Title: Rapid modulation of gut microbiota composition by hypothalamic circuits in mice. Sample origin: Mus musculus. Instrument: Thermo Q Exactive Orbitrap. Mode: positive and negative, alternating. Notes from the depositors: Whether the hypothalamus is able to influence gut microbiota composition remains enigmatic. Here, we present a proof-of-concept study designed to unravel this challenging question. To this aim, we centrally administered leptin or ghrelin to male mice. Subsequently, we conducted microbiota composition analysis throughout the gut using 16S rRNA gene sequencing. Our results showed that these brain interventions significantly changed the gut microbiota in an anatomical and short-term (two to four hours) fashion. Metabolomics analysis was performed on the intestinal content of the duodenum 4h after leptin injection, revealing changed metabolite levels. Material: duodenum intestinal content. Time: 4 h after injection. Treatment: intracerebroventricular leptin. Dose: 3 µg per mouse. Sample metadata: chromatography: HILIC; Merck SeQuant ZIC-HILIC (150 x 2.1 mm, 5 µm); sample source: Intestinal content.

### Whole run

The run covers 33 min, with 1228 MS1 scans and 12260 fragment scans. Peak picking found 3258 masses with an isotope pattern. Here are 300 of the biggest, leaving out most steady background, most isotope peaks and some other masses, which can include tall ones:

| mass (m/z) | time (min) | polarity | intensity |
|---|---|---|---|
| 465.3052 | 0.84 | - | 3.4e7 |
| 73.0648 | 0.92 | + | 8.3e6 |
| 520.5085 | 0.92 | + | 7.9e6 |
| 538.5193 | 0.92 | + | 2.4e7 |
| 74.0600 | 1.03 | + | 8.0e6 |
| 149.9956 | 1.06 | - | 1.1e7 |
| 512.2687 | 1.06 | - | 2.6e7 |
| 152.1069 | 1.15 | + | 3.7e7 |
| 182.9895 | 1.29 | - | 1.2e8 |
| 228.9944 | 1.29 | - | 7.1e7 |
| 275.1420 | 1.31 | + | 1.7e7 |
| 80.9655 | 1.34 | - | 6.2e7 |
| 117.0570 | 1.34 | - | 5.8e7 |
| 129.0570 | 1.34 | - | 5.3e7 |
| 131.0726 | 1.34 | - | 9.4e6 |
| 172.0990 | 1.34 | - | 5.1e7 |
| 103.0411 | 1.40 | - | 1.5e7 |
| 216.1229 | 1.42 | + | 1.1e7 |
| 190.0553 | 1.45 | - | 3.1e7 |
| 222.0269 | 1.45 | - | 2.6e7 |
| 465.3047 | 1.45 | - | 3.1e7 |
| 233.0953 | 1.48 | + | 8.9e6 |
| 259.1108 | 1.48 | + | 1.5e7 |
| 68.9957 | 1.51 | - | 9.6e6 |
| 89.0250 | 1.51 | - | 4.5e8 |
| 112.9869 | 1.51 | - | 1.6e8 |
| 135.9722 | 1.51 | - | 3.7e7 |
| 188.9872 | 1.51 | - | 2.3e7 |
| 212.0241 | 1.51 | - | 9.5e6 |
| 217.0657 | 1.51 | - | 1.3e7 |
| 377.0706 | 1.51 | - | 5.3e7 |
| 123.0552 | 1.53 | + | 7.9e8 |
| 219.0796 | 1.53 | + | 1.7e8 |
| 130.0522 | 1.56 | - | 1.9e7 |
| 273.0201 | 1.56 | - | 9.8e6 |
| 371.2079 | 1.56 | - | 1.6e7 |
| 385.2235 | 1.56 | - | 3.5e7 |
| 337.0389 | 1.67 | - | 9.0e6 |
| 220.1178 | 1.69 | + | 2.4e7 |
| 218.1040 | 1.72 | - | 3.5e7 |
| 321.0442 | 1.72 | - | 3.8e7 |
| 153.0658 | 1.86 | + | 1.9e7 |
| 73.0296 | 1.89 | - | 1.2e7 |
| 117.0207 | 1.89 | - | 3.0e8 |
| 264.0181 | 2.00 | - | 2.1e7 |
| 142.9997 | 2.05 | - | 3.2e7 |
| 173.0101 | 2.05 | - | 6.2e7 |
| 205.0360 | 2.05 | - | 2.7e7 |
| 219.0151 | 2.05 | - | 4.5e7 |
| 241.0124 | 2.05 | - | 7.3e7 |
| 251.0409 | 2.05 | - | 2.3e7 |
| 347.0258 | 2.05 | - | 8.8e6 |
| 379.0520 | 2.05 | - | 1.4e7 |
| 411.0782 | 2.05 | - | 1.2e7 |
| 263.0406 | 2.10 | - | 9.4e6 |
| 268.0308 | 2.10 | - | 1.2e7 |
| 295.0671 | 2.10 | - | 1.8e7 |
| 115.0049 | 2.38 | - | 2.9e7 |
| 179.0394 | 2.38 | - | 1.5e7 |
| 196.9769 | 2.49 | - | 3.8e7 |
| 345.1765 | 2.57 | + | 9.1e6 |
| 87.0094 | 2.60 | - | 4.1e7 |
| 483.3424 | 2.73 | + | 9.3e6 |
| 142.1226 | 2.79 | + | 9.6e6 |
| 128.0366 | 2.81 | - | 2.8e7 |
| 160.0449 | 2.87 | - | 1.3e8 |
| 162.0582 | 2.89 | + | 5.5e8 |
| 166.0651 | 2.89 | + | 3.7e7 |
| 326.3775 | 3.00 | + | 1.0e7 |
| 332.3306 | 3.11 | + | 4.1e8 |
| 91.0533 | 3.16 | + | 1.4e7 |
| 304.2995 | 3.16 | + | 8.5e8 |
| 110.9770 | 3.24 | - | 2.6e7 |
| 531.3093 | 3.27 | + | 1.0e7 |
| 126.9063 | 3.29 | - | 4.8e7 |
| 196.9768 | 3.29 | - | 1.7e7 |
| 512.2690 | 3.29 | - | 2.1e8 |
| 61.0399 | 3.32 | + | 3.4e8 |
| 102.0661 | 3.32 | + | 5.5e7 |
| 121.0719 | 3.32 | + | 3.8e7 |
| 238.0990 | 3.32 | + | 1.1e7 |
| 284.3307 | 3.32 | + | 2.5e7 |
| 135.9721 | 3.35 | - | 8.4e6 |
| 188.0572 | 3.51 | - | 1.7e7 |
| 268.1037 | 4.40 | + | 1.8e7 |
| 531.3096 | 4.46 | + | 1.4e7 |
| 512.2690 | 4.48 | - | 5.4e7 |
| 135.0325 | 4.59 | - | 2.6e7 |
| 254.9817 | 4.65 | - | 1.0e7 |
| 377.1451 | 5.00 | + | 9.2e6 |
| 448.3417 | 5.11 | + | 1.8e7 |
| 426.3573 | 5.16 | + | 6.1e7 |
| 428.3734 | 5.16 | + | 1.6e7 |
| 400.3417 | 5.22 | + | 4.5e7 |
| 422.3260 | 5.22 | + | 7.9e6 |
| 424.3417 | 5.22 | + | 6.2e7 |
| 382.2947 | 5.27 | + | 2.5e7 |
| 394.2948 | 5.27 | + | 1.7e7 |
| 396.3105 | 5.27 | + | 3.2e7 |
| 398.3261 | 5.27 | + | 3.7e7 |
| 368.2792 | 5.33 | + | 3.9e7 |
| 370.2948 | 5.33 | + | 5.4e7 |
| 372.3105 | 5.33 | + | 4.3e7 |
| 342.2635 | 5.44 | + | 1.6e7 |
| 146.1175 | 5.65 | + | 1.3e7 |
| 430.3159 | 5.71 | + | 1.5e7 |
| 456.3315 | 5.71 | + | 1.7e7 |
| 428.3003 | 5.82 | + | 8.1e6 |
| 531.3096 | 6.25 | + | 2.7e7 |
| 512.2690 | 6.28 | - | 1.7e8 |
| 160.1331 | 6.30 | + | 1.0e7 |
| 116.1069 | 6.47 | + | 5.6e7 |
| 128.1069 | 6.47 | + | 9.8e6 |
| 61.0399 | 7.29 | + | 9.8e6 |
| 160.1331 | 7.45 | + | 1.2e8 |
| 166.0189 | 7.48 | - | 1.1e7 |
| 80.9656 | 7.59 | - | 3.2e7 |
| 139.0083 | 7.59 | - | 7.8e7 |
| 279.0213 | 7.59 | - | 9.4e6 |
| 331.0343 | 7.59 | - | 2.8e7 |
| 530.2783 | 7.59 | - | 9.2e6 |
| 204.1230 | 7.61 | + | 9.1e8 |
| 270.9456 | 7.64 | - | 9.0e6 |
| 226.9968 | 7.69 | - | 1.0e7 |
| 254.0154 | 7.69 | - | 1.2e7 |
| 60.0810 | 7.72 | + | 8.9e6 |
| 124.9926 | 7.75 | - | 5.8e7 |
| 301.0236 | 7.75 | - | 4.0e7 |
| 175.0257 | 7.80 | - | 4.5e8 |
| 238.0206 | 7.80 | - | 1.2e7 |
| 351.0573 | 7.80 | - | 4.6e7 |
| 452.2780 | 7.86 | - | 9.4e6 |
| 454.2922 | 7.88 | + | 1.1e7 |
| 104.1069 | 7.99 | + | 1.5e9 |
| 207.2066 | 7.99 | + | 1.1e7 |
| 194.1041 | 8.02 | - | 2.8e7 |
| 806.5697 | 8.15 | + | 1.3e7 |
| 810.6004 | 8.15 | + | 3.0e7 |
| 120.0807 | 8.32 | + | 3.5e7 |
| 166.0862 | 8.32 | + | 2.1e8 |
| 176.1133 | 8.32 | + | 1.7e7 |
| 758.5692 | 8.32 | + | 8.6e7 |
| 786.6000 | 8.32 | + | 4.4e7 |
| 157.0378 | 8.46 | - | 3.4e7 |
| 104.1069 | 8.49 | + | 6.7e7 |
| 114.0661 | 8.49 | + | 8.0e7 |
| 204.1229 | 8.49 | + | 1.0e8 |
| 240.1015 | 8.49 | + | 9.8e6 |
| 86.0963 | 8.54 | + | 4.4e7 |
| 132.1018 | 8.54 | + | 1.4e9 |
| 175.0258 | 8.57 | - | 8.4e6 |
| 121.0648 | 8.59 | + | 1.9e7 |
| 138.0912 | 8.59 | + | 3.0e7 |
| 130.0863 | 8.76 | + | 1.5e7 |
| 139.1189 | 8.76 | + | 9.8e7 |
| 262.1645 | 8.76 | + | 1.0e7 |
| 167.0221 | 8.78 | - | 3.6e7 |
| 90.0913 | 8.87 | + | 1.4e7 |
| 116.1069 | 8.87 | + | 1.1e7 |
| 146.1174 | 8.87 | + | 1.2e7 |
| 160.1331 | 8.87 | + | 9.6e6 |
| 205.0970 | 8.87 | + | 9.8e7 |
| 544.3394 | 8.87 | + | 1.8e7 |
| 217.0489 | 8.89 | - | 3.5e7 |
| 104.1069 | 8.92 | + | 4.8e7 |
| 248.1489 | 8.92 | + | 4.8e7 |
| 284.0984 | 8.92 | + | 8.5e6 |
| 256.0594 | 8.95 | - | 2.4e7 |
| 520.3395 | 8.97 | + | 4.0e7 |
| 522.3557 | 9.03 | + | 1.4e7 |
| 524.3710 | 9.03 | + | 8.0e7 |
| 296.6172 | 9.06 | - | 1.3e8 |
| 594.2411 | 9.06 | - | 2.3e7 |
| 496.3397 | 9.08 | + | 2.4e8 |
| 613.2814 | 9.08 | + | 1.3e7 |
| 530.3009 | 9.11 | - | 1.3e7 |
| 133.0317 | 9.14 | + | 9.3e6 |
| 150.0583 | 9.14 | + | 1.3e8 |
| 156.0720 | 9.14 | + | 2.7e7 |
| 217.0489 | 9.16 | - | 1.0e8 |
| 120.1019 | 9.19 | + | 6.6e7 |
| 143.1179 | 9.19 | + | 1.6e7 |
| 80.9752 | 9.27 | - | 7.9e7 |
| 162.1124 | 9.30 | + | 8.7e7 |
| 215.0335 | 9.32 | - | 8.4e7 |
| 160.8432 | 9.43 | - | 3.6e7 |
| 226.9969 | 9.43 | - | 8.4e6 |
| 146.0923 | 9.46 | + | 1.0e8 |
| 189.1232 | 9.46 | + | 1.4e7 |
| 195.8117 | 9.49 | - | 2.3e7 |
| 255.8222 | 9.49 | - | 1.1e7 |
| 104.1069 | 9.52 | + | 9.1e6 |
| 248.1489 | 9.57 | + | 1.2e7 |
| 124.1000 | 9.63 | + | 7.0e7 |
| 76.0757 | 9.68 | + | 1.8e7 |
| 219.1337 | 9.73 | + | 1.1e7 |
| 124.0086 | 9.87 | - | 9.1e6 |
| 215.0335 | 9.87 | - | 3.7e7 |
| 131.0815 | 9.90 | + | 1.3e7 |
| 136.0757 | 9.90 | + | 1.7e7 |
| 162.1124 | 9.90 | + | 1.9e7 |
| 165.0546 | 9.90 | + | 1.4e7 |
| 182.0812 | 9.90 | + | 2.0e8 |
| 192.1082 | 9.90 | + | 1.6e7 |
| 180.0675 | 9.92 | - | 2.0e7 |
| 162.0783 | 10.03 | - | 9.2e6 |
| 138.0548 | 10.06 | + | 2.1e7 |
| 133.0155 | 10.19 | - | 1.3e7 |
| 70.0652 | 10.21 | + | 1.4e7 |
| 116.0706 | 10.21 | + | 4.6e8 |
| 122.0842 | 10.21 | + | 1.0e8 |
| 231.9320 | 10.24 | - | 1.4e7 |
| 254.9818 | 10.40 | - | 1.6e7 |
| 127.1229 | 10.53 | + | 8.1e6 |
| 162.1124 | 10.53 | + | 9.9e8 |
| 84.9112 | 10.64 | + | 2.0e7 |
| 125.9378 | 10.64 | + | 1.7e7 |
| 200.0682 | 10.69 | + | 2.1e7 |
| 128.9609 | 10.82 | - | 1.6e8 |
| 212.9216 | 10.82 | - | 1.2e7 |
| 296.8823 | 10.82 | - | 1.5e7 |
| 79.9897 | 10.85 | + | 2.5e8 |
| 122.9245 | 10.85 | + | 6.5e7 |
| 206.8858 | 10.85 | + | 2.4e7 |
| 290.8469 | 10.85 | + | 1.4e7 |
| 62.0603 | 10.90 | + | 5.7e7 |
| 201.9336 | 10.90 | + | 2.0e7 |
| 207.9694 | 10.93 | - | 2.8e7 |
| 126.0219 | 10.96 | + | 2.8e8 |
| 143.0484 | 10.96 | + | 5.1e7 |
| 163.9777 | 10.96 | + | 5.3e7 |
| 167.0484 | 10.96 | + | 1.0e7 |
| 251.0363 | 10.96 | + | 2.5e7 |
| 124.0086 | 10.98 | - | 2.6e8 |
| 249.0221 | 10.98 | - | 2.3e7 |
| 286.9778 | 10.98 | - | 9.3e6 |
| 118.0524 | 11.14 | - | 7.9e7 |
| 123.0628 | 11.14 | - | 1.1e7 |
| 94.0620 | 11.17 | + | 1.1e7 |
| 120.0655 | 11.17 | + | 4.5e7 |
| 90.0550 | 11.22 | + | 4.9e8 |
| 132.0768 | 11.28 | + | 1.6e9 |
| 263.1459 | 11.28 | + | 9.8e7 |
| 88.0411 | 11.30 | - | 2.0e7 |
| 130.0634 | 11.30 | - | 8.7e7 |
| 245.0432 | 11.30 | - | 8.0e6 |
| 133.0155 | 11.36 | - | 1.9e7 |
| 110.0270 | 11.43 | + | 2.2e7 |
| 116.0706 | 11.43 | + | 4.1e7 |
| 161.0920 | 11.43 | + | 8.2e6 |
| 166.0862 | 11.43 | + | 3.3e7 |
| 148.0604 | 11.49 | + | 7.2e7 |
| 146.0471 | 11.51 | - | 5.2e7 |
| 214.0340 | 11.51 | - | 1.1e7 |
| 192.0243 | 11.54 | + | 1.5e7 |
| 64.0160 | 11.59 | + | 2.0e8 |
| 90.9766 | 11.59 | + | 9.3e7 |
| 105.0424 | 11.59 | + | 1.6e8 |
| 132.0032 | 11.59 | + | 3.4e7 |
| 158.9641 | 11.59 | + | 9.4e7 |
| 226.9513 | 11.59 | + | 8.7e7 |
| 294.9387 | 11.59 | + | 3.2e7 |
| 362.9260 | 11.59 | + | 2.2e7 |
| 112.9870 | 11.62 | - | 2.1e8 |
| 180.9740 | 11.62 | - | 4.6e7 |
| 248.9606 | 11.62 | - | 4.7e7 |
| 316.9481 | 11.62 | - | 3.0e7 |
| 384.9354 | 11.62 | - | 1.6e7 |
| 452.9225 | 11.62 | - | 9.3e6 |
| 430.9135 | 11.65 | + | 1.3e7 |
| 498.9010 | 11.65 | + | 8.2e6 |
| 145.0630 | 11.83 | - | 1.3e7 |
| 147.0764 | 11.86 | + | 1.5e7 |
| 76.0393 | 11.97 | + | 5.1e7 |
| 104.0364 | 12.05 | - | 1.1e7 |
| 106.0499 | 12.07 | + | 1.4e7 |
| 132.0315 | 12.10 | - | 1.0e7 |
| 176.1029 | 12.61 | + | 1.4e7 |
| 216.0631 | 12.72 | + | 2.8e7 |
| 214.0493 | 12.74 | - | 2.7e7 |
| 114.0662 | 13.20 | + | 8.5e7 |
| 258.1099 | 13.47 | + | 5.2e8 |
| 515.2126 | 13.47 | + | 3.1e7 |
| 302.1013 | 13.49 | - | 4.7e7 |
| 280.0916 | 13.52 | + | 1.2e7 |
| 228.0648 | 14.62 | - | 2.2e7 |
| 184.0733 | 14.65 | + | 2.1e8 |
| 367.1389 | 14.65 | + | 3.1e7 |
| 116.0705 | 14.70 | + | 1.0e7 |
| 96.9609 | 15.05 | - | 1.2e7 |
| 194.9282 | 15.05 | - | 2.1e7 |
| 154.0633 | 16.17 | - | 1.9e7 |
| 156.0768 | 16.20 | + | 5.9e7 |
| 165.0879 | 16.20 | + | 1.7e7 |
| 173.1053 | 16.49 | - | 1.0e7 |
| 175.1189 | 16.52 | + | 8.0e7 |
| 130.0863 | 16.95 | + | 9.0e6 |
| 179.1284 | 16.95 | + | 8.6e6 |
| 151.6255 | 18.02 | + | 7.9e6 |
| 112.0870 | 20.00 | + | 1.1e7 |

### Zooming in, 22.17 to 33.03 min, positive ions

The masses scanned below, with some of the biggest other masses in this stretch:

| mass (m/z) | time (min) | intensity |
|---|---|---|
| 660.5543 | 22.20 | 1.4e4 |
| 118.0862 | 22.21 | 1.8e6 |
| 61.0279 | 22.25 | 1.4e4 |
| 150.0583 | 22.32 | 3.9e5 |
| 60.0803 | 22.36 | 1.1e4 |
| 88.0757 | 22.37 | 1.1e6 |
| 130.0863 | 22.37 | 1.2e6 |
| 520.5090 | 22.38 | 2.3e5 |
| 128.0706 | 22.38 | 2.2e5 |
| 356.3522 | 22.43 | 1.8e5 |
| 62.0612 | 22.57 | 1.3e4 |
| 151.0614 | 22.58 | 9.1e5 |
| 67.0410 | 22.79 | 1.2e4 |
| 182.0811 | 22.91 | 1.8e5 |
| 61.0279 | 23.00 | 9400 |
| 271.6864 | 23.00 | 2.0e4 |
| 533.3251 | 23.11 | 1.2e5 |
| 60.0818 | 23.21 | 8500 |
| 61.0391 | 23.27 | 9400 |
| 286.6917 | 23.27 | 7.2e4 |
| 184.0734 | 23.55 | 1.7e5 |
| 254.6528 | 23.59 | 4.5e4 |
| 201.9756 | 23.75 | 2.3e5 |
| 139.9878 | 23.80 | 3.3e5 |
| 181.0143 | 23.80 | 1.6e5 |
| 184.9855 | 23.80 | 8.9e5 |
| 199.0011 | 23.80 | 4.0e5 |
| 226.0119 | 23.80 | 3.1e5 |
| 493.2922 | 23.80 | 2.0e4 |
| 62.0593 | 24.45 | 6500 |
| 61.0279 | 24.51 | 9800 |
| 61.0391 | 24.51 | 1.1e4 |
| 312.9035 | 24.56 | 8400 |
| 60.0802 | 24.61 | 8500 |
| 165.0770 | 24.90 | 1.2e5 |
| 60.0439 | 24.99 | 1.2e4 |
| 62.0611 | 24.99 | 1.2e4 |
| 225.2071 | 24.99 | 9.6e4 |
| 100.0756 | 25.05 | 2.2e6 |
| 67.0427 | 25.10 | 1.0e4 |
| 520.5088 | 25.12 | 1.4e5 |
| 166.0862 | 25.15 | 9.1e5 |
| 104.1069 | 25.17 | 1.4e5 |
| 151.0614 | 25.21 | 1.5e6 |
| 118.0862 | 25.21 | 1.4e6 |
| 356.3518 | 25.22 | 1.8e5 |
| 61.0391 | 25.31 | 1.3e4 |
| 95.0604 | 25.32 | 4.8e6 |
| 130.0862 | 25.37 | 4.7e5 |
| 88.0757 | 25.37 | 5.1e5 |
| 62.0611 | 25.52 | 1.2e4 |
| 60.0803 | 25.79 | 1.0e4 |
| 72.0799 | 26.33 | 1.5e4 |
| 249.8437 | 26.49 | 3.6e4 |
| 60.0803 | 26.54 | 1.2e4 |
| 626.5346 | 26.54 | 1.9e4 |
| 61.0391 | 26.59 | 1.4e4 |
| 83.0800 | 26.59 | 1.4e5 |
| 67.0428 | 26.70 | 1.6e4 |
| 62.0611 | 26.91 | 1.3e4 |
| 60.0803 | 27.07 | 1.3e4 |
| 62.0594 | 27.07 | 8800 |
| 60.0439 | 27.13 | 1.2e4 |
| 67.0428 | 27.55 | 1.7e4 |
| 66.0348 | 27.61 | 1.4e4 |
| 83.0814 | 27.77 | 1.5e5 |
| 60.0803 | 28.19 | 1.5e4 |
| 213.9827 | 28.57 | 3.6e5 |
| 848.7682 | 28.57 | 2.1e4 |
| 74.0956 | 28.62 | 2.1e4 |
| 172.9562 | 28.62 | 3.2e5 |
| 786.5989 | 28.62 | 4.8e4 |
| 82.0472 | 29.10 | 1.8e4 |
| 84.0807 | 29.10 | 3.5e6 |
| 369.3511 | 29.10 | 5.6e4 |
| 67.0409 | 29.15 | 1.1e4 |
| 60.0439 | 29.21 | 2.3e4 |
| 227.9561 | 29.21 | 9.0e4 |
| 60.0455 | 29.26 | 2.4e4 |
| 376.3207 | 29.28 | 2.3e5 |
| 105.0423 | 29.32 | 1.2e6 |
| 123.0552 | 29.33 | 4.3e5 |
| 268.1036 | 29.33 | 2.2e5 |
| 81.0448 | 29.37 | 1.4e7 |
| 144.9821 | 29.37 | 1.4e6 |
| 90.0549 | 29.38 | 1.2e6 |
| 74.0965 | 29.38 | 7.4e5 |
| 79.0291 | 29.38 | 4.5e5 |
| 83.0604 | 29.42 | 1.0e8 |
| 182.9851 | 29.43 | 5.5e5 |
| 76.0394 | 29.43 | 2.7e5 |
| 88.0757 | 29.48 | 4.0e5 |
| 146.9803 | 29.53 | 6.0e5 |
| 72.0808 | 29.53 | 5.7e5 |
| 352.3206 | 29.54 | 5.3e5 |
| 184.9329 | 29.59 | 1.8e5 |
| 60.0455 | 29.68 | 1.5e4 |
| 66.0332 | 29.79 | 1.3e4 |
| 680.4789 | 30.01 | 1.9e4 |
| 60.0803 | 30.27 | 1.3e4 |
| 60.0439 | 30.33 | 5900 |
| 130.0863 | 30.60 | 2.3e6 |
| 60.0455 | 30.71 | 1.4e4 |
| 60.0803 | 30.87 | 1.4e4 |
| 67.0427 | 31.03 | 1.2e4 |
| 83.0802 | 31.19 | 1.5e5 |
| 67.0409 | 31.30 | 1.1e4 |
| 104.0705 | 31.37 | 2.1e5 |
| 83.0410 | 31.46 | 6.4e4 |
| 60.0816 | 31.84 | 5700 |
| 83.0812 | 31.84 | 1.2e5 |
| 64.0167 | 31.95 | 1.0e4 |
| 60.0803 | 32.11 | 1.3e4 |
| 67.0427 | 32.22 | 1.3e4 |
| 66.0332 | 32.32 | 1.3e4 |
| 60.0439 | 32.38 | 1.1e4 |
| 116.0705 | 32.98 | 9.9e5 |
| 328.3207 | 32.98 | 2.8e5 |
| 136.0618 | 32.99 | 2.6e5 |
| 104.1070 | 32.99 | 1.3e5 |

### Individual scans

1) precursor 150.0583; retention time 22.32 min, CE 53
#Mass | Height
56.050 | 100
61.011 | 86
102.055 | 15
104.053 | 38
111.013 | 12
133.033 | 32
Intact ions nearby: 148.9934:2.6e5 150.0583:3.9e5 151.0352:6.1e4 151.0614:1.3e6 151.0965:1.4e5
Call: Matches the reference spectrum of Methionine. Formula C5H11NO2S, ion [M+H]+, structure CSCCC(N)C(=O)O.
Fragment ions: 56.050 C3H6N+ (C2H6O2S lost) | 61.011 C2H5S+ (C3H7NO2 lost) | 102.055 C4H8NO2+ (CH4S lost) | 104.053 C4H10NS+ (CH2O2 lost) | 133.033 C5H9O2S+ (NH3 lost)

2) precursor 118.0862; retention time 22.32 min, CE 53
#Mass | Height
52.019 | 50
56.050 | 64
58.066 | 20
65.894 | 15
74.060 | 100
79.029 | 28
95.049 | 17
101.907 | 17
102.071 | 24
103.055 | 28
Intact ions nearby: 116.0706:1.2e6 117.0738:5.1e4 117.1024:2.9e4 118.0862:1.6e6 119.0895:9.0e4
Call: The ion is C5H12NO2+. Confidence 0.99.
Fragment ions: 52.019 C3H2N+ | 56.050 C3H6N+ (C2H6O2 lost) | 58.066 C3H8N+ (C2H4O2 lost) | 74.060 C3H8NO+ (C2H4O lost)

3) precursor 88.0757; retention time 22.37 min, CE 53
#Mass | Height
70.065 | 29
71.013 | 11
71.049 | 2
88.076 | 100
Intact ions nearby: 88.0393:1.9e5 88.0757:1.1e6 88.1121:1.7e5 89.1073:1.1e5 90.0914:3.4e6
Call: C4H10NO+; most likely C4H9NO as [M+H]+. No structure assigned. Confidence 0.97.
Fragment ions: 70.065 C4H8N+ (H2O lost) | 71.049 C4H7O+ (NH3 lost) | 88.076 precursor
Ranked candidates for C4H9NO [M+H]+: 2-(1-Aziridinyl)ethanol, OCCN1CC1: 32% | pyrrolidin-3-ol, OC1CCNC1: 6% | 3-aminobutan-2-one, CC(=O)C(C)N: 5% | none of these: 57%

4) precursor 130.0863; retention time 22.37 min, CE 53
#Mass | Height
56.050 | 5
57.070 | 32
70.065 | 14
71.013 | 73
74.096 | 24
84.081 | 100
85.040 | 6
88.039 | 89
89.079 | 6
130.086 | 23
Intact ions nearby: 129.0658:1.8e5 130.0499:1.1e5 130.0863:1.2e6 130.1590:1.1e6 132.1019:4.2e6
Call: C6H12NO2+; most likely C6H11NO2 as [M+H]+. No structure assigned. Confidence 0.99. Class: Carboxylic acids and derivatives.
Fragment ions: 56.050 C3H6N+ (C3H6O2 lost) | 57.070 C4H9+ (C2H3NO2 lost) | 70.065 C4H8N+ (C2H4O2 lost) | 71.013 C3H3O2+ (C3H9N lost) | 74.096 C4H12N+ (C2O2 lost) | 84.081 C5H10N+ (CH2O2 lost) | 88.039 C3H6NO2+ (C3H6 lost) | 130.086 precursor
Ranked candidates for C6H11NO2 [M+H]+: Pipecolic acid, O=C(O)C1CCCCN1: 34% | 2-iminohexanoic acid, CCCCC(=N)C(=O)O: 4% | none of these: 62%

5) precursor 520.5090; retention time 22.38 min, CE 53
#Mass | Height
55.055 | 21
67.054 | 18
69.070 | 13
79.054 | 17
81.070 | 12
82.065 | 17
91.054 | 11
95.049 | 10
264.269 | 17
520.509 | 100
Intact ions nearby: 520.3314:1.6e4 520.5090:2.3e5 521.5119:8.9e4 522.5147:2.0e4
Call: [M+H-H2O]+ of Cer 18:1;O2/16:0, C34H67NO3 (rule-based lipid annotation).
Fragment ions: 55.055 C4H7+ | 67.054 C5H7+ | 69.070 C5H9+ | 79.054 C6H7+ | 81.070 C6H9+ | 82.065 C5H8N+ | 91.054 C7H7+ | 95.049 C6H7O+ | 264.269 C18H34N+ | 520.509 precursor

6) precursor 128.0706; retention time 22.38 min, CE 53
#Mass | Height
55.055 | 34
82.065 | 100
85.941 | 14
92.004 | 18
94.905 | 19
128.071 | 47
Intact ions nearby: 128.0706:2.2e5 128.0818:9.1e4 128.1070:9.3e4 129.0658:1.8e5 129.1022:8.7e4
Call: The ion is C6H10NO2+. Confidence 0.97.
Fragment ions: 55.055 C4H7+ (C2H3NO2 lost) | 82.065 C5H8N+ (CH2O2 lost) | 128.071 precursor
Ranked candidates for C6H9NO2 [M+H]+: 2,3,4,5-tetrahydropyridine-2-carboxylic acid, O=C(O)C1CCCC=N1: 13% | 4-Methylene-proline, C=C1CNC(C(=O)O)C1: 9% | 4-methyl-2-pyrroline-5-carboxylic acid, CC1C=CNC1C(=O)O: 7% | Baikiain, O=C(O)C1CC=CCN1: 3% | none of these: 68%

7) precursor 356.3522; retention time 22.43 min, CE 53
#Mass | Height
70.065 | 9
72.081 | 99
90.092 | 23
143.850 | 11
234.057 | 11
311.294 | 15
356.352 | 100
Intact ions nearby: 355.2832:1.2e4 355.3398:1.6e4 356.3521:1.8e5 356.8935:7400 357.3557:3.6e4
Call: C22H46NO2+; most likely C22H45NO2 as [M+H]+. No structure assigned. Confidence 0.98. Class: Fatty Acyls.
Fragment ions: 70.065 C4H8N+ | 72.081 C4H10N+ | 90.092 C4H12NO+ | 311.294 C20H39O2+ (C2H7N lost) | 356.352 precursor
Ranked candidates for C22H45NO2 [M+H]+: 2-(dimethylamino)ethyl octadecanoate, CCCCCCCCCCCCCCCCCC(=O)OCCN(C)C: 28% | 1-(dimethylamino)ethyl octadecanoate, CCCCCCCCCCCCCCCCCC(=O)OC(C)N(C)C: 4% | none of these: 68%

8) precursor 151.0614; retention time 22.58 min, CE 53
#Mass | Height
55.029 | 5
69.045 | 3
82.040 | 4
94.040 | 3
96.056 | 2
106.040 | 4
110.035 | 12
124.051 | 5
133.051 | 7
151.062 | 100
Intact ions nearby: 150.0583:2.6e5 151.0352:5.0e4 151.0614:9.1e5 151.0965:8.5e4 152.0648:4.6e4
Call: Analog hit: 3-methyladenine | Cn1cnc(N)c2ncnc1-2 | [M+H]+ | delta +0.9840 | +O -HN. 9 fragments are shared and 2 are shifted. Likely C6H6N4O, observed as [M+H]+. Treat the relationship as a lead only.
Fragment ions: 55.029 C2H3N2+ (C4H4N2O lost) | 69.045 C3H5N2+ (C3H2N2O lost) | 82.040 C3H4N3+ (C3H3NO lost) | 94.040 C4H4N3+ (C2H3NO lost) | 96.056 C4H6N3+ (C2HNO lost) | 106.040 C5H4N3+ (CH3NO lost) | 110.035 C4H4N3O+ (C2H3N lost) | 124.051 C5H6N3O+ (HCN lost) | 133.051 C6H5N4+ (H2O lost) | 151.062 precursor

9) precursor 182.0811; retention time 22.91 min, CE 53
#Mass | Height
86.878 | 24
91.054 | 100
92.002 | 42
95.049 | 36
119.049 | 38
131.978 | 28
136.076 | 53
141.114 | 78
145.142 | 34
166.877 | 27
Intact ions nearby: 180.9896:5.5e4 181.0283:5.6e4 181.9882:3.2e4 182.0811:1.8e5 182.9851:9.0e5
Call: The ion is C9H12NO3+. A better scan would help confirm this. Much of the strong signal is not assigned to this ion.

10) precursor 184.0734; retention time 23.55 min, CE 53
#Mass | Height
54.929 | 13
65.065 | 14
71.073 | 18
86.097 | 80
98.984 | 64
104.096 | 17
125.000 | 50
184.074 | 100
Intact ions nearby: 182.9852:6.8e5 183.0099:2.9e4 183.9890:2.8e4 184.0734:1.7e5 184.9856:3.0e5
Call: Tentatively Phosphocholine, C[N+](C)(C)CCOP(=O)([O-])O or a related isomer (C5H15NO4P, [M]+). Confidence 0.63.
Fragment ions: 86.097 C5H12N+ (H3PO4 lost) | 98.984 H4O4P+ (C5H11N lost) | 125.000 C2H6O4P+ (C3H9N lost) | 184.074 precursor
Ranked candidates for C5H14NO4P [M]+: Phosphocholine, C[N+](C)(C)CCOP(=O)([O-])O: 47% | none of these: 53%

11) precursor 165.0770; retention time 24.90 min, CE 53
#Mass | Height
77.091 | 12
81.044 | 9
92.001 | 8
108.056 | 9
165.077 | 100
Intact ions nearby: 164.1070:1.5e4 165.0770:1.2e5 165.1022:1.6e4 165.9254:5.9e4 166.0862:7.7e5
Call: C7H9N4O+; most likely C7H8N4O as [M+H]+. No structure assigned. A better scan would help confirm this. Confidence 0.93.
Fragment ions: 81.044 C4H5N2+ (C3H4N2O lost) | 92.001 C4N2O+• | 108.056 C5H6N3+ (C2H3NO lost) | 165.077 precursor
Ranked candidates for C7H8N4O [M+H]+: 6H-purin-6-one, 1,9-dihydro-1,9-dimethyl-, Cn1cnc2c(ncn2C)c1=O: 25% | 1,7-dimethylpurin-6-one, Cn1cnc2ncn(C)c2c1=O: 17% | none of these: 58%

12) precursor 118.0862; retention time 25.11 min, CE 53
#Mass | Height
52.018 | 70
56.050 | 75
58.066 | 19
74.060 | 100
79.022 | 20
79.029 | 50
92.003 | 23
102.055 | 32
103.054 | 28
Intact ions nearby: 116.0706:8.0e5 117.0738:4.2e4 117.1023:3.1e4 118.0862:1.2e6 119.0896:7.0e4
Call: The ion is C5H12NO2+. Confidence 0.99.
Fragment ions: 52.018 C3H2N+ | 56.050 C3H6N+ (C2H6O2 lost) | 58.066 C3H8N+ (C2H4O2 lost) | 74.060 C3H8NO+ (C2H4O lost) | 102.055 C4H8NO2+ (CH4 lost)

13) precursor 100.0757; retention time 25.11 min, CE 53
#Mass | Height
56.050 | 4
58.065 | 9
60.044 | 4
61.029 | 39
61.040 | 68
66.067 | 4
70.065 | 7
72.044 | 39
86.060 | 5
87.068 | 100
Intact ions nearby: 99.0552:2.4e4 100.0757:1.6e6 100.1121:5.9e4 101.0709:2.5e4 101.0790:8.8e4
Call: The ion is C5H10NO+. Confidence 0.90.
Fragment ions: 56.050 C3H6N+ (C2H4O lost) | 58.065 C3H8N+ (C2H2O lost) | 60.044 C2H6NO+ (C3H4 lost) | 70.065 C4H8N+ (CH2O lost) | 72.044 C3H6NO+ (C2H4 lost) | 86.060 C4H8NO+ (CH2 lost)

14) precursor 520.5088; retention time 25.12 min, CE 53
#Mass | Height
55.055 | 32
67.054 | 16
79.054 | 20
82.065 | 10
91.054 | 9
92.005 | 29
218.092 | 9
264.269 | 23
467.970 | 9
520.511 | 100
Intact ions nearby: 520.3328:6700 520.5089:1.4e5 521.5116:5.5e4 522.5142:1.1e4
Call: Fragments are those of a ceramide. Mass fits Cer 18:1;O2/16:0, C34H67NO3, as [M+H-H2O]+.
Fragment ions: 55.055 C4H7+ | 67.054 C5H7+ | 79.054 C6H7+ | 82.065 C5H8N+ | 91.054 C7H7+ | 264.269 C18H34N+ | 520.511 precursor

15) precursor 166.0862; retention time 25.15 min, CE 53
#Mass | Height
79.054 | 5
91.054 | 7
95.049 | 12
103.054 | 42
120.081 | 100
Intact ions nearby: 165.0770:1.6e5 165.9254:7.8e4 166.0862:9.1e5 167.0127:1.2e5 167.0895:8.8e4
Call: Putatively Phenylalanine (C9H11NO2, [M+H]+): NC(Cc1ccccc1)C(=O)O.
Fragment ions: 79.054 C6H7+ (*c1ccccc1) | 91.054 C7H7+ benzyl/tropylium | 95.049 C6H7O+ (C3H5NO lost) | 103.054 C8H7+ (CH5NO2 lost) | 120.081 C8H10N+ phenylalanine immonium

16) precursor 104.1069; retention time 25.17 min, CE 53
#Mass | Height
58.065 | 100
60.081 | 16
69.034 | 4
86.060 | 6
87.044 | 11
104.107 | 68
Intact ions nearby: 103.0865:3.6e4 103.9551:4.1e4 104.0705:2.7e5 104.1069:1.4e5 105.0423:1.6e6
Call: The ion is C5H14NO+. Confidence 1.00. Class: Organonitrogen compounds. May be an in-source fragment.
Fragment ions: 58.065 C3H8N+ (C2H6O lost) | 60.081 C3H10N+ (C2H4O lost) | 104.107 precursor

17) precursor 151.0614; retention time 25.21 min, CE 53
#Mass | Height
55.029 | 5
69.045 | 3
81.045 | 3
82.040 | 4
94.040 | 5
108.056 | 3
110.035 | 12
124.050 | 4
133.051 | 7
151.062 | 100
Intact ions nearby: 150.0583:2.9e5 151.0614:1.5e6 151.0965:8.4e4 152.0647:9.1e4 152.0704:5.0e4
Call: Level 3: related to the [M+H]+ ion of Hypoxanthine, O=c1[nH]cnc2[nH]cnc12, with +CH2 (+14.0157 Da). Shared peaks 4, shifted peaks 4. Likely C6H6N4O, observed as [M+H]+. The formula is firmer than the structure.
Fragment ions: 55.029 C2H3N2+ (C4H4N2O lost) | 69.045 C3H5N2+ (C3H2N2O lost) | 81.045 C4H5N2+ (C2H2N2O lost) | 82.040 C3H4N3+ (C3H3NO lost) | 94.040 C4H4N3+ (C2H3NO lost) | 108.056 C5H6N3+ (HNCO lost) | 110.035 C4H4N3O+ (C2H3N lost) | 124.050 C5H6N3O+ (HCN lost) | 133.051 C6H5N4+ (H2O lost) | 151.062 precursor

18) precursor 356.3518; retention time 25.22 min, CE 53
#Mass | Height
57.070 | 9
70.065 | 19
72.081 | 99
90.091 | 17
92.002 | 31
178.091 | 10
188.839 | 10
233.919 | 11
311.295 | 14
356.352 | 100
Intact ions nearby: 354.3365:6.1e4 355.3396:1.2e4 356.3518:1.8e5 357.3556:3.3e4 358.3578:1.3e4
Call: C22H46NO2+; most likely C22H45NO2 as [M+H]+. No structure assigned. Confidence 0.96. Class: Fatty Acyls.
Fragment ions: 57.070 C4H9+ | 70.065 C4H8N+ | 72.081 C4H10N+ | 90.091 C4H12NO+ | 311.295 C20H39O2+ (C2H7N lost) | 356.352 precursor
Ranked candidates for C22H45NO2 [M+H]+: 2-(dimethylamino)ethyl octadecanoate, CCCCCCCCCCCCCCCCCC(=O)OCCN(C)C: 28% | 1-(dimethylamino)ethyl octadecanoate, CCCCCCCCCCCCCCCCCC(=O)OC(C)N(C)C: 4% | none of these: 68%

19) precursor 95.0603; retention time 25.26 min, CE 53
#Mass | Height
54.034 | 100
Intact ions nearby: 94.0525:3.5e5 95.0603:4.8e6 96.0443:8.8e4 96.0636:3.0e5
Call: The ion is C5H7N2+. May be an in-source fragment. Confidence 1.00.
Fragment ions: 54.034 C3H4N+ (C2H3N lost)

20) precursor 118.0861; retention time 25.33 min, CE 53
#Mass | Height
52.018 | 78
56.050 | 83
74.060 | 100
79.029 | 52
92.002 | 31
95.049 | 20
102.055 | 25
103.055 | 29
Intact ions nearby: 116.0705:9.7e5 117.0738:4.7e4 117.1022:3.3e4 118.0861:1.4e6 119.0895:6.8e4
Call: The ion is C5H12NO2+. Confidence 0.99.
Fragment ions: 52.018 C3H2N+ | 56.050 C3H6N+ (C2H6O2 lost) | 74.060 C3H8NO+ (C2H4O lost) | 102.055 C4H8NO2+ (CH4 lost)

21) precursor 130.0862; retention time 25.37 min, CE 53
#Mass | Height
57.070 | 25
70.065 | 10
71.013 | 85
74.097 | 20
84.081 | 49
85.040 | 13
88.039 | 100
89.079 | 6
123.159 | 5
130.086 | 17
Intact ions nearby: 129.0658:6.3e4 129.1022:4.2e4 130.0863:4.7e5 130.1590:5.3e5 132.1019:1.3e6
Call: C6H12NO2+; most likely C6H11NO2 as [M+H]+. No structure assigned. Confidence 0.97. Class: Carboxylic acids and derivatives.
Fragment ions: 57.070 C4H9+ (C2H3NO2 lost) | 70.065 C4H8N+ (C2H4O2 lost) | 71.013 C3H3O2+ (C3H9N lost) | 74.097 C4H12N+ (C2O2 lost) | 84.081 C5H10N+ (CH2O2 lost) | 88.039 C3H6NO2+ (C3H6 lost) | 130.086 precursor
Ranked candidates for C6H11NO2 [M+H]+: Pipecolic acid, O=C(O)C1CCCCN1: 33% | 2-iminohexanoic acid, CCCCC(=N)C(=O)O: 4% | none of these: 63%

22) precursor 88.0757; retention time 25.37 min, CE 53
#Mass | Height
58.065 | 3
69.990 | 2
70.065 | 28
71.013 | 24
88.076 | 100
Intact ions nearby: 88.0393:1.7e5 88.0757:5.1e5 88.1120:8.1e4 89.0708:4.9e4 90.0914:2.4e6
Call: C4H10NO+; most likely C4H9NO as [M+H]+. No structure assigned. Confidence 0.93.
Fragment ions: 58.065 C3H8N+ (CH2O lost) | 70.065 C4H8N+ (H2O lost) | 88.076 precursor
Ranked candidates for C4H9NO [M+H]+: 2-(1-Aziridinyl)ethanol, OCCN1CC1: 15% | pyrrolidin-3-ol, OC1CCNC1: 6% | Morpholine, C1COCCN1: 6% | 3-aminobutan-2-one, CC(=O)C(C)N: 4% | none of these: 69%

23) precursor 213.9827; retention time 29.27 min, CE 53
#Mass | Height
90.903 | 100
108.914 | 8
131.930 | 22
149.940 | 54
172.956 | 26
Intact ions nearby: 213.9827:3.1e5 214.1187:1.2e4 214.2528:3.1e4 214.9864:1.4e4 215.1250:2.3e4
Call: Likely inorganic or metal-containing ion. Confidence 0.80.

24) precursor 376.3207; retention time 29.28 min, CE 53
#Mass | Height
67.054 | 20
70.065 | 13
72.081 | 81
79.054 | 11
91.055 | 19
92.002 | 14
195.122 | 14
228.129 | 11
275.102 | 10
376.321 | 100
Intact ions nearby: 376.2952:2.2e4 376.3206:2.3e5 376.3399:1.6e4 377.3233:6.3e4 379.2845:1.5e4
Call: Tentatively CCCCCC=CCC=CCC=CCC=CCCCC(=O)OCCN(C)C or a related isomer (C24H41NO2, [M+H]+). Confidence 0.52. Class: Fatty Acyls.
Fragment ions: 67.054 C5H7+ | 70.065 C4H8N+ | 72.081 C4H10N+ | 79.054 C6H7+ | 91.055 C7H7+ | 376.321 precursor
Ranked candidates for C24H41NO2 [M+H]+: CCCCCC=CCC=CCC=CCC=CCCCC(=O)OCCN(C)C: 45% | CCCCCCC#CC1CCCC1CC=CCCCC(=O)OCCN(C)C: 14% | N-(4-hydroxybutyl)icosa-5,8,11,14-tetraenamide, CCCCCC=CCC=CCC=CCC=CCCCC(=O)NCCCCO: 7% | none of these: 34%

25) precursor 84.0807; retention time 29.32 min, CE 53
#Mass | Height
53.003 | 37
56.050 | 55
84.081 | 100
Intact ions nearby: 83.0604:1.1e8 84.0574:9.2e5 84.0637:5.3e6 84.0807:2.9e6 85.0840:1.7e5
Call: The ion is C5H10N+. A better scan would help confirm this. Confidence 0.98. The spectrum may be mixed.
Fragment ions: 56.050 C3H6N+ (C2H4 lost) | 84.081 precursor
Ranked candidates for C5H11NO [M+H-H2O]+: Isovaleramide, CC(C)CC(N)=O: 18% | N-Butylformamide, CCCCNC=O: 4% | none of these: 78%

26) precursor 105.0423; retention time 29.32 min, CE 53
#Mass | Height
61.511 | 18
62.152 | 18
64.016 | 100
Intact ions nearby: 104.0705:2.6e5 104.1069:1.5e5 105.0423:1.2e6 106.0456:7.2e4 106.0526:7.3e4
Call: Best ion formula, uncertain: C4H6N2Na+. This ion alone may not settle the call. Confidence 0.88.
Fragment ions: 64.016 C2H3NNa+ (C2H3N lost)

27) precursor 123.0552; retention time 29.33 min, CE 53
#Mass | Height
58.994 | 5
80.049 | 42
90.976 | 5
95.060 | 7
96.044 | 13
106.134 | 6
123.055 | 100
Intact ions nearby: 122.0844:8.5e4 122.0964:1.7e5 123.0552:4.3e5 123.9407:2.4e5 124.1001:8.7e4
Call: Tentatively Nicotinamide, NC(=O)c1cccnc1 (C6H6N2O, [M+H]+). Confidence 0.69.
Fragment ions: 80.049 C5H6N+ (HNCO lost) | 95.060 C5H7N2+ (CO lost) | 96.044 C5H6NO+ (HCN lost) | 123.055 precursor
Ranked candidates for C6H6N2O [M+H]+: Nicotinamide, NC(=O)c1cccnc1: 69% | Isonicotinamide, NC(=O)c1ccncc1: 4% | none of these: 27%

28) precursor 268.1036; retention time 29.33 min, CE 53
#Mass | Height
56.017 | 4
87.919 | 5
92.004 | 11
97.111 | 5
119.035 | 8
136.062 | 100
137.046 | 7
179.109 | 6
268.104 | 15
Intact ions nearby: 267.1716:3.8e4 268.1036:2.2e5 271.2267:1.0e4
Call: [M+H]+ of C10H13N5O4, probably Adenosine, Nc1ncnc2c1ncn2C1OC(CO)C(O)C1O. Confidence 0.83. Class: Purine nucleosides.
Fragment ions: 119.035 C5H3N4+ | 136.062 C5H6N5+ protonated adenine | 137.046 C5H5N4O+ | 268.104 precursor
Ranked candidates for C10H13N5O4 [M+H]+: Adenosine, Nc1ncnc2c1ncn2C1OC(CO)C(O)C1O: 83% | none of these: 17%

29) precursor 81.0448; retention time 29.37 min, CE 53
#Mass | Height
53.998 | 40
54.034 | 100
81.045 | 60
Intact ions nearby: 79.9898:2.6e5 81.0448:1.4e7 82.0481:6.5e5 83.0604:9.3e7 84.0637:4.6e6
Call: C4H5N2+; most likely C4H4N2 as [M+H]+. No structure assigned. Confidence 0.88.
Fragment ions: 54.034 C3H4N+ (HCN lost) | 81.045 precursor
Ranked candidates for C4H4N2 [M+H]+: Pyrimidine, c1cncnc1: 15% | Pyridazine, c1ccnnc1: 7% | Pyrazine, c1cnccn1: 7% | none of these: 71%

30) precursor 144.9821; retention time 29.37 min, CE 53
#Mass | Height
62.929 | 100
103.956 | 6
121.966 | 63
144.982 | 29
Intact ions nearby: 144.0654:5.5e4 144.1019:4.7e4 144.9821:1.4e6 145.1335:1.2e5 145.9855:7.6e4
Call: Likely inorganic or metal-containing ion. Confidence 0.80.

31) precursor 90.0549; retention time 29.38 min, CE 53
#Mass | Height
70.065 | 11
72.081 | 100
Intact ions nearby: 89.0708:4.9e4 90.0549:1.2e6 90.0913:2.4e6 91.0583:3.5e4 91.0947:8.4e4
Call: The ion is C3H8NO2+. Much of the strong signal is not assigned to this ion. The spectrum may be mixed.

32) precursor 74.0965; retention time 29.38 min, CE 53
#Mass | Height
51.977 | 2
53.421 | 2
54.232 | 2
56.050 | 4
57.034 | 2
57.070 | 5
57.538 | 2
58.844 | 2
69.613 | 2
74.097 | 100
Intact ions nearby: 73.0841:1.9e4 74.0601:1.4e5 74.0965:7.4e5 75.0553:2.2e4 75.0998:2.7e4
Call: The ion is C4H12N+. A better scan would help confirm this.

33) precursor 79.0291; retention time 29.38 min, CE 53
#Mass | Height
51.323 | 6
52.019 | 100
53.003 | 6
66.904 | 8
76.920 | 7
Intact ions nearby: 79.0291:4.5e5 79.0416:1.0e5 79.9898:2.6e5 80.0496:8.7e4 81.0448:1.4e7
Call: C4H3N2+; most likely C4H2N2 as [M+H]+. No structure assigned. Confidence 0.85.
Fragment ions: 52.019 C3H2N+ (HCN lost)
Ranked candidates for C4H2N2 [M+H]+: fumaronitrile, N#CC=CC#N: 12% | none of these: 88%

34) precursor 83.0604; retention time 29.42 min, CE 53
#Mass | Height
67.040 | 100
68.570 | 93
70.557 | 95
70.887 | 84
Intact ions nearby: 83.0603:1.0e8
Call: The ion is C4H7N2+. A better scan would help confirm this. Much of the strong signal is not assigned to this ion.

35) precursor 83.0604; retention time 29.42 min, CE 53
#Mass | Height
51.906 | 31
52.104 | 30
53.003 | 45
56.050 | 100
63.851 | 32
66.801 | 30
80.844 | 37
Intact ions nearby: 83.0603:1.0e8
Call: C4H7N2+; most likely C4H6N2 as [M+H]+. No structure assigned. Much of the strong signal is not assigned to this ion.

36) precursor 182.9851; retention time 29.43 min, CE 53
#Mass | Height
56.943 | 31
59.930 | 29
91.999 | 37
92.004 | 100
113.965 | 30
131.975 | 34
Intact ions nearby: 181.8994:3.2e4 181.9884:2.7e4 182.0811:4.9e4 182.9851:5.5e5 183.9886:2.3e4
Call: Likely inorganic or metal-containing ion. A better scan would help confirm this. Confidence 0.78.

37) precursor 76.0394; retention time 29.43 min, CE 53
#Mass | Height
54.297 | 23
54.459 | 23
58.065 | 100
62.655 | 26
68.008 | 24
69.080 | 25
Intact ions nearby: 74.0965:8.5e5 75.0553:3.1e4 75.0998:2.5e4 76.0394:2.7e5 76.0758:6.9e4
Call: Best ion formula, uncertain: C2H6NO2+. Much of the strong signal is not assigned to this ion.

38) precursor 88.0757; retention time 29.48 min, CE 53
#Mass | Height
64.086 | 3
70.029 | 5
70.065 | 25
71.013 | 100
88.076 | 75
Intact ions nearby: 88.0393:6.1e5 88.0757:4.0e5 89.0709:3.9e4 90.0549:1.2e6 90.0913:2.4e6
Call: C4H10NO+; most likely C4H9NO as [M+H]+. No structure assigned. The spectrum may be mixed.

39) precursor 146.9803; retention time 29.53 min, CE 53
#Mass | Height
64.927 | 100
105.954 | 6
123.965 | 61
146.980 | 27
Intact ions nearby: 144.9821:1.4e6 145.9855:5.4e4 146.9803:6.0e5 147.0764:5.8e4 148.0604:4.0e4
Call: Likely inorganic or metal-containing ion. Confidence 0.80.

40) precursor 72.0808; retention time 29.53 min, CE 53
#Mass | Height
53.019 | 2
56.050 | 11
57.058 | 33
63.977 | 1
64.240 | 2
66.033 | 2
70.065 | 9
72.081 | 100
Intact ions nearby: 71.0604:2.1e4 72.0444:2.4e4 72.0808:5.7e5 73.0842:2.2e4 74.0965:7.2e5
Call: The ion is C4H10N+. May be an in-source fragment. Confidence 1.00.
Fragment ions: 56.050 C3H6N+ (CH4 lost) | 72.081 precursor

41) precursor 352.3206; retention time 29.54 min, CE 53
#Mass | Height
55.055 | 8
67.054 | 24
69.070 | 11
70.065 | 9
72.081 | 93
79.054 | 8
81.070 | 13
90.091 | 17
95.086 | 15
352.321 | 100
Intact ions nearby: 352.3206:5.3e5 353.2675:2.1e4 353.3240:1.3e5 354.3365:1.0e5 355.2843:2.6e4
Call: Tentatively 2-(dimethylamino)ethyl (9Z,12Z)-octadeca-9,12-dienoate, CCCCCC=CCC=CCCCCCCCC(=O)OCCN(C)C or a related isomer (C22H41NO2, [M+H]+). Confidence 0.55. Class: Fatty Acyls.
Fragment ions: 55.055 C4H7+ | 67.054 C5H7+ | 69.070 C5H9+ | 70.065 C4H8N+ | 72.081 C4H10N+ | 79.054 C6H7+ | 81.070 C6H9+ | 90.091 C4H12NO+ | 95.086 C7H11+ | 352.321 precursor

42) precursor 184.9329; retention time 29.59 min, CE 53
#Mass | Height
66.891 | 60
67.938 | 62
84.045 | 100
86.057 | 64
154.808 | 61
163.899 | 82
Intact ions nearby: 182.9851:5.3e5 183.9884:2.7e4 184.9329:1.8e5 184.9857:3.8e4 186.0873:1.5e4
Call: Likely inorganic or metal-containing ion. Confidence 0.65.

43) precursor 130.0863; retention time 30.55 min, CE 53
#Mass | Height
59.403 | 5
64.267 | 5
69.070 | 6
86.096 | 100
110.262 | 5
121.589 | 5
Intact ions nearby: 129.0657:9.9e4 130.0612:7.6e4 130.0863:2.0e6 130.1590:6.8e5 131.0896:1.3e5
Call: The ion is C6H12NO2+. Confidence 1.00.
Fragment ions: 69.070 C5H9+ (CH3NO2 lost) | 86.096 C5H12N+ (CO2 lost)

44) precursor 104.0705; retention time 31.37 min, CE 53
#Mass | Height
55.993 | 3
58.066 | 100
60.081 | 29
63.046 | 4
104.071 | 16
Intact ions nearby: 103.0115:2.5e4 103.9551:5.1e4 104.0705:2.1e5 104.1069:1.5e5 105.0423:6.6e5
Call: C4H10NO2+; most likely C4H9NO2 as [M+H]+. No structure assigned. Confidence 0.77. Class: Carboxylic acids and derivatives. The spectrum may be mixed.
Fragment ions: 58.066 C3H8N+ (CH2O2 lost) | 60.081 C3H10N+ (CO2 lost) | 104.071 precursor
Ranked candidates for C4H9NO2 [M+H]+: Dimethylglycine, CN(C)CC(=O)O: 27% | N-Ethylglycine, CCNCC(=O)O: 6% | 2-aminobutyric acid, CCC(N)C(=O)O: 4% | none of these: 63%

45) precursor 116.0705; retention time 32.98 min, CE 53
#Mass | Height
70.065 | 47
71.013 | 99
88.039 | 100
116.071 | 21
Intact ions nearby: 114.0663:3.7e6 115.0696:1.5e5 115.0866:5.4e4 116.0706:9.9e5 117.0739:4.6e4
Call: C5H10NO2+; most likely C5H9NO2 as [M+H]+. No structure assigned. Confidence 0.97.
Fragment ions: 70.065 C4H8N+ (CH2O2 lost) | 71.013 C3H3O2+ (C2H7N lost) | 88.039 C3H6NO2+ (C2H4 lost) | 116.071 precursor

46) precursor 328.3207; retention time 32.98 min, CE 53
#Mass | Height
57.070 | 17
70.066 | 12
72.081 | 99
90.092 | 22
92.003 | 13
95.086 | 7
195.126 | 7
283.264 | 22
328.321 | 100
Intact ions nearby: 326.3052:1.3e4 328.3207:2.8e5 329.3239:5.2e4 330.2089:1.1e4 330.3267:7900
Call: C20H42NO2+; most likely C20H41NO2 as [M+H]+. No structure assigned. Confidence 0.98.
Fragment ions: 57.070 C4H9+ | 70.066 C4H8N+ | 72.081 C4H10N+ | 90.092 C4H12NO+ | 95.086 C7H11+ | 283.264 C18H35O2+ (C2H7N lost) | 328.321 precursor
Ranked candidates for C20H41NO2 [M+H]+: 2-(dimethylamino)ethyl hexadecanoate, CCCCCCCCCCCCCCCC(=O)OCCN(C)C: 16% | 1-(dimethylamino)ethyl hexadecanoate, CCCCCCCCCCCCCCCC(=O)OC(C)N(C)C: 9% | none of these: 75%

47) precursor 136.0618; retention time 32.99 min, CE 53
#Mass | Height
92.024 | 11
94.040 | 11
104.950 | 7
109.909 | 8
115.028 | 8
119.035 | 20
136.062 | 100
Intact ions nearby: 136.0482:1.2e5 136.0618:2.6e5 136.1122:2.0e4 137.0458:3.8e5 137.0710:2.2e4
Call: The ion is C5H6N5+. Confidence 1.00.
Fragment ions: 92.024 C4H2N3+ (CH4N2 lost) | 94.040 C4H4N3+ (CH2N2 lost) | 119.035 C5H3N4+ (NH3 lost) | 136.062 precursor

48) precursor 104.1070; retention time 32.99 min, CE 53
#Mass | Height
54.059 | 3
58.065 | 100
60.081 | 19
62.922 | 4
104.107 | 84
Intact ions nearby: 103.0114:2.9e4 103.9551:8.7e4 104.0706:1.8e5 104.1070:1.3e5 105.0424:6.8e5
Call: The ion is C5H14NO+. Confidence 1.00. Class: Organonitrogen compounds.
Fragment ions: 58.065 C3H8N+ (C2H6O lost) | 60.081 C3H10N+ (C2H4O lost) | 104.107 precursor

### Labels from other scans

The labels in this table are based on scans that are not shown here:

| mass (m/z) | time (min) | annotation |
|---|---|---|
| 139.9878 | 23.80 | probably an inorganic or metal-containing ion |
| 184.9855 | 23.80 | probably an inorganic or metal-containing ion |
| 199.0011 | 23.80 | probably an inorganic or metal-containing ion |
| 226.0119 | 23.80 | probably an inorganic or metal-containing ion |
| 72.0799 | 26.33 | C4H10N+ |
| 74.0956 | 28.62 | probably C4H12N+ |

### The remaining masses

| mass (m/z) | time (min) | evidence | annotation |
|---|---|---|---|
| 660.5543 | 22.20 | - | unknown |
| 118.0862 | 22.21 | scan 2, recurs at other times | C5H12NO2+ (perhaps background, or a peak's tail) |
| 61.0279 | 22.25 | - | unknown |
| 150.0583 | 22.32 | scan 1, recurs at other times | putatively Methionine, C5H11NO2S [M+H]+ (perhaps background, or a peak's tail) |
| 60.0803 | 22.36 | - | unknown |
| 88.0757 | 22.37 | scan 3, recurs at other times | probably C4H9NO [M+H]+ (perhaps background, or a peak's tail) |
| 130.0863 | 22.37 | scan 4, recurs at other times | probably C6H11NO2 [M+H]+ (perhaps background, or a peak's tail) |
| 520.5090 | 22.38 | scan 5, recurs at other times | Cer 18:1;O2/16:0, C34H67NO3 [M+H-H2O]+ (perhaps background, or a peak's tail) |
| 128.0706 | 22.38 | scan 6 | C6H10NO2+ |
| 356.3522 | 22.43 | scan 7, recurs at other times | probably C22H45NO2 [M+H]+ (perhaps background, or a peak's tail) |
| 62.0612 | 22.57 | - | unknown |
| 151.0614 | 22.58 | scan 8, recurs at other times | probably C6H6N4O [M+H]+ (perhaps background, or a peak's tail) |
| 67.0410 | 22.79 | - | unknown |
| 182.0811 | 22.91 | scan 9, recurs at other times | probably C9H12NO3+ (the spectrum may be mixed) (perhaps background, or a peak's tail) |
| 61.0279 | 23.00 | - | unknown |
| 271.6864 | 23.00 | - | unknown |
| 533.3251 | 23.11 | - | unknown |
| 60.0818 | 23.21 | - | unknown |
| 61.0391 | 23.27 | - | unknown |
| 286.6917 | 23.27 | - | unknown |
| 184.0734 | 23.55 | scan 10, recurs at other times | tentatively Phosphocholine or an isomer, C5H15NO4P [M]+ (perhaps background, or a peak's tail) |
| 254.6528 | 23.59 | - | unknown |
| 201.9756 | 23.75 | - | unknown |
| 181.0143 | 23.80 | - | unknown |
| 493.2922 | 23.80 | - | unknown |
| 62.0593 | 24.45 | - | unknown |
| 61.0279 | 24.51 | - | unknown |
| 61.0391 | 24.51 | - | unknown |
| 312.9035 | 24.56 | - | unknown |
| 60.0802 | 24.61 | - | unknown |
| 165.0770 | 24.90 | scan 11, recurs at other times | probably C7H8N4O [M+H]+ (perhaps background, or a peak's tail) |
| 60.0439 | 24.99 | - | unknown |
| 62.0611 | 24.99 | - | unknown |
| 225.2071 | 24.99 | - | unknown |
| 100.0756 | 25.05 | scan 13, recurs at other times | C5H10NO+ (perhaps background, or a peak's tail) |
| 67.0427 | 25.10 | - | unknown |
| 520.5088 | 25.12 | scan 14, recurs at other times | Cer 18:1;O2/16:0, C34H67NO3 [M+H-H2O]+ (perhaps background, or a peak's tail) |
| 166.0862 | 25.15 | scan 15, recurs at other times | putatively Phenylalanine, C9H11NO2 [M+H]+ (perhaps background, or a peak's tail) |
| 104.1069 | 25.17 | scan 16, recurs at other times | C5H14NO+ (perhaps background, or a peak's tail) |
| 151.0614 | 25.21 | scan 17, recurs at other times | probably C6H6N4O [M+H]+ (perhaps background, or a peak's tail) |
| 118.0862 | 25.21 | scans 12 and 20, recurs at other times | C5H12NO2+ (perhaps background, or a peak's tail) |
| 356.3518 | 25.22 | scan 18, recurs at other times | probably C22H45NO2 [M+H]+ (perhaps background, or a peak's tail) |
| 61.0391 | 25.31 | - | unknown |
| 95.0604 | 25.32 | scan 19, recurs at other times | C5H7N2+ (perhaps background, or a peak's tail) |
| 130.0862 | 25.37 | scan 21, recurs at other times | probably C6H11NO2 [M+H]+ (perhaps background, or a peak's tail) |
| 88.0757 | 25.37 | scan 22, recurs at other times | probably C4H9NO [M+H]+ (perhaps background, or a peak's tail) |
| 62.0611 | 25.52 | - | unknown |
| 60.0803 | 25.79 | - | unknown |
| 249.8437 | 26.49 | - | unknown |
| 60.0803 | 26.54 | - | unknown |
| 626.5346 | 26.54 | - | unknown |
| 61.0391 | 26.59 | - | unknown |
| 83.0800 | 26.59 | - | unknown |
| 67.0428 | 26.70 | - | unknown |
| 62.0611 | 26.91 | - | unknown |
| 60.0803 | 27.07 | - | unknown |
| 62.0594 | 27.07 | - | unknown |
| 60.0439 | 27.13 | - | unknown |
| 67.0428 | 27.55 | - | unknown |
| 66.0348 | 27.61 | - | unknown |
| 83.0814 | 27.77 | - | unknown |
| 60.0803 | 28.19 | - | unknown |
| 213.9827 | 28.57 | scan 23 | probably an inorganic or metal-containing ion |
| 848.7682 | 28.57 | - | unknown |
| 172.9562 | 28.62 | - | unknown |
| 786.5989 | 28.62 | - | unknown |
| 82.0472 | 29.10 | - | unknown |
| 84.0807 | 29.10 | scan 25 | probably C5H10N+ (the spectrum may be mixed) |
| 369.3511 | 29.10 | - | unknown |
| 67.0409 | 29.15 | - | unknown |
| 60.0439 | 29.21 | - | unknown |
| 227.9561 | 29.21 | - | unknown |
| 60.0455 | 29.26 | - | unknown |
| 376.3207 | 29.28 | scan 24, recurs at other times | tentatively CCCCCC=CCC=CCC=CCC=CCCCC(=O)OCCN(C)C or an isomer, C24H41NO2 [M+H]+ (perhaps background, or a peak's tail) |
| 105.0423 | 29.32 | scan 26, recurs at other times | tentatively C4H6N2Na+ (perhaps background, or a peak's tail) |
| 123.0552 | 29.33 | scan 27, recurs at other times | tentatively Nicotinamide, C6H6N2O [M+H]+ (perhaps background, or a peak's tail) |
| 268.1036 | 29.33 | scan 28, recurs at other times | likely Adenosine, C10H13N5O4 [M+H]+ (perhaps background, or a peak's tail) |
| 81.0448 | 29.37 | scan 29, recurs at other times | probably C4H4N2 [M+H]+ (perhaps background, or a peak's tail) |
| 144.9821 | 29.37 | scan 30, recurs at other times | probably an inorganic or metal-containing ion (perhaps background, or a peak's tail) |
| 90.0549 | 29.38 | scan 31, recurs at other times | probably C3H8NO2+ (the spectrum may be mixed) (perhaps background, or a peak's tail) |
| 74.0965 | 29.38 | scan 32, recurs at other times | probably C4H12N+ (perhaps background, or a peak's tail) |
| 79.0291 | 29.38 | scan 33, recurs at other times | probably C4H2N2 [M+H]+ (perhaps background, or a peak's tail) |
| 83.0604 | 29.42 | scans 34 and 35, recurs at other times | probably C4H6N2 [M+H]+ (the spectrum may be mixed) (perhaps background, or a peak's tail) |
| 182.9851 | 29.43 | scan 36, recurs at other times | probably an inorganic or metal-containing ion (perhaps background, or a peak's tail) |
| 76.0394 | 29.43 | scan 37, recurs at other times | tentatively C2H6NO2+ (the spectrum may be mixed) (perhaps background, or a peak's tail) |
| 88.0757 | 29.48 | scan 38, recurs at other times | probably C4H9NO [M+H]+ (the spectrum may be mixed) (perhaps background, or a peak's tail) |
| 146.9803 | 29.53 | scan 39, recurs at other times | probably an inorganic or metal-containing ion (perhaps background, or a peak's tail) |
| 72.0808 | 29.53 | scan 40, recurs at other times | C4H10N+ (perhaps background, or a peak's tail) |
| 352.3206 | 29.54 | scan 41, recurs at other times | tentatively 2-(dimethylamino)ethyl (9Z,12Z)-octadeca-9,12-dienoate or an isomer, C22H41NO2 [M+H]+ (perhaps background, or a peak's tail) |
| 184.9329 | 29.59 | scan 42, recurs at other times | probably an inorganic or metal-containing ion (perhaps background, or a peak's tail) |
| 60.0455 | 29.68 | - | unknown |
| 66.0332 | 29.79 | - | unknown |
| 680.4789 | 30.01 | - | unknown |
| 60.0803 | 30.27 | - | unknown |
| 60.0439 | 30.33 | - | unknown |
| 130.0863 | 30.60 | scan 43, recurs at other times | C6H12NO2+ (perhaps background, or a peak's tail) |
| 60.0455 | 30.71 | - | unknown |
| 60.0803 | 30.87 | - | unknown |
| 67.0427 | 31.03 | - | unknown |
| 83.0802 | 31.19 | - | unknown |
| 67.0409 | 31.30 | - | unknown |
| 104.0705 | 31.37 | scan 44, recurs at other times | probably C4H9NO2 [M+H]+ (the spectrum may be mixed) (perhaps background, or a peak's tail) |
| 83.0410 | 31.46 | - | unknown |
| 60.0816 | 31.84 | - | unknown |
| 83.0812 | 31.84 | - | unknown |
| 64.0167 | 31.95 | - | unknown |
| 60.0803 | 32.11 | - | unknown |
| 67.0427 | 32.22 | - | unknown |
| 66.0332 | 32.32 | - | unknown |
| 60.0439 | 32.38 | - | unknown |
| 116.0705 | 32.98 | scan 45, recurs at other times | probably C5H9NO2 [M+H]+ (perhaps background, or a peak's tail) |
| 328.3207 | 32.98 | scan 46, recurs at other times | probably C20H41NO2 [M+H]+ (perhaps background, or a peak's tail) |
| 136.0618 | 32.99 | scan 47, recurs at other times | C5H6N5+ (perhaps background, or a peak's tail) |
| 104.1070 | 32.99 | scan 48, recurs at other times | C5H14NO+ (perhaps background, or a peak's tail) |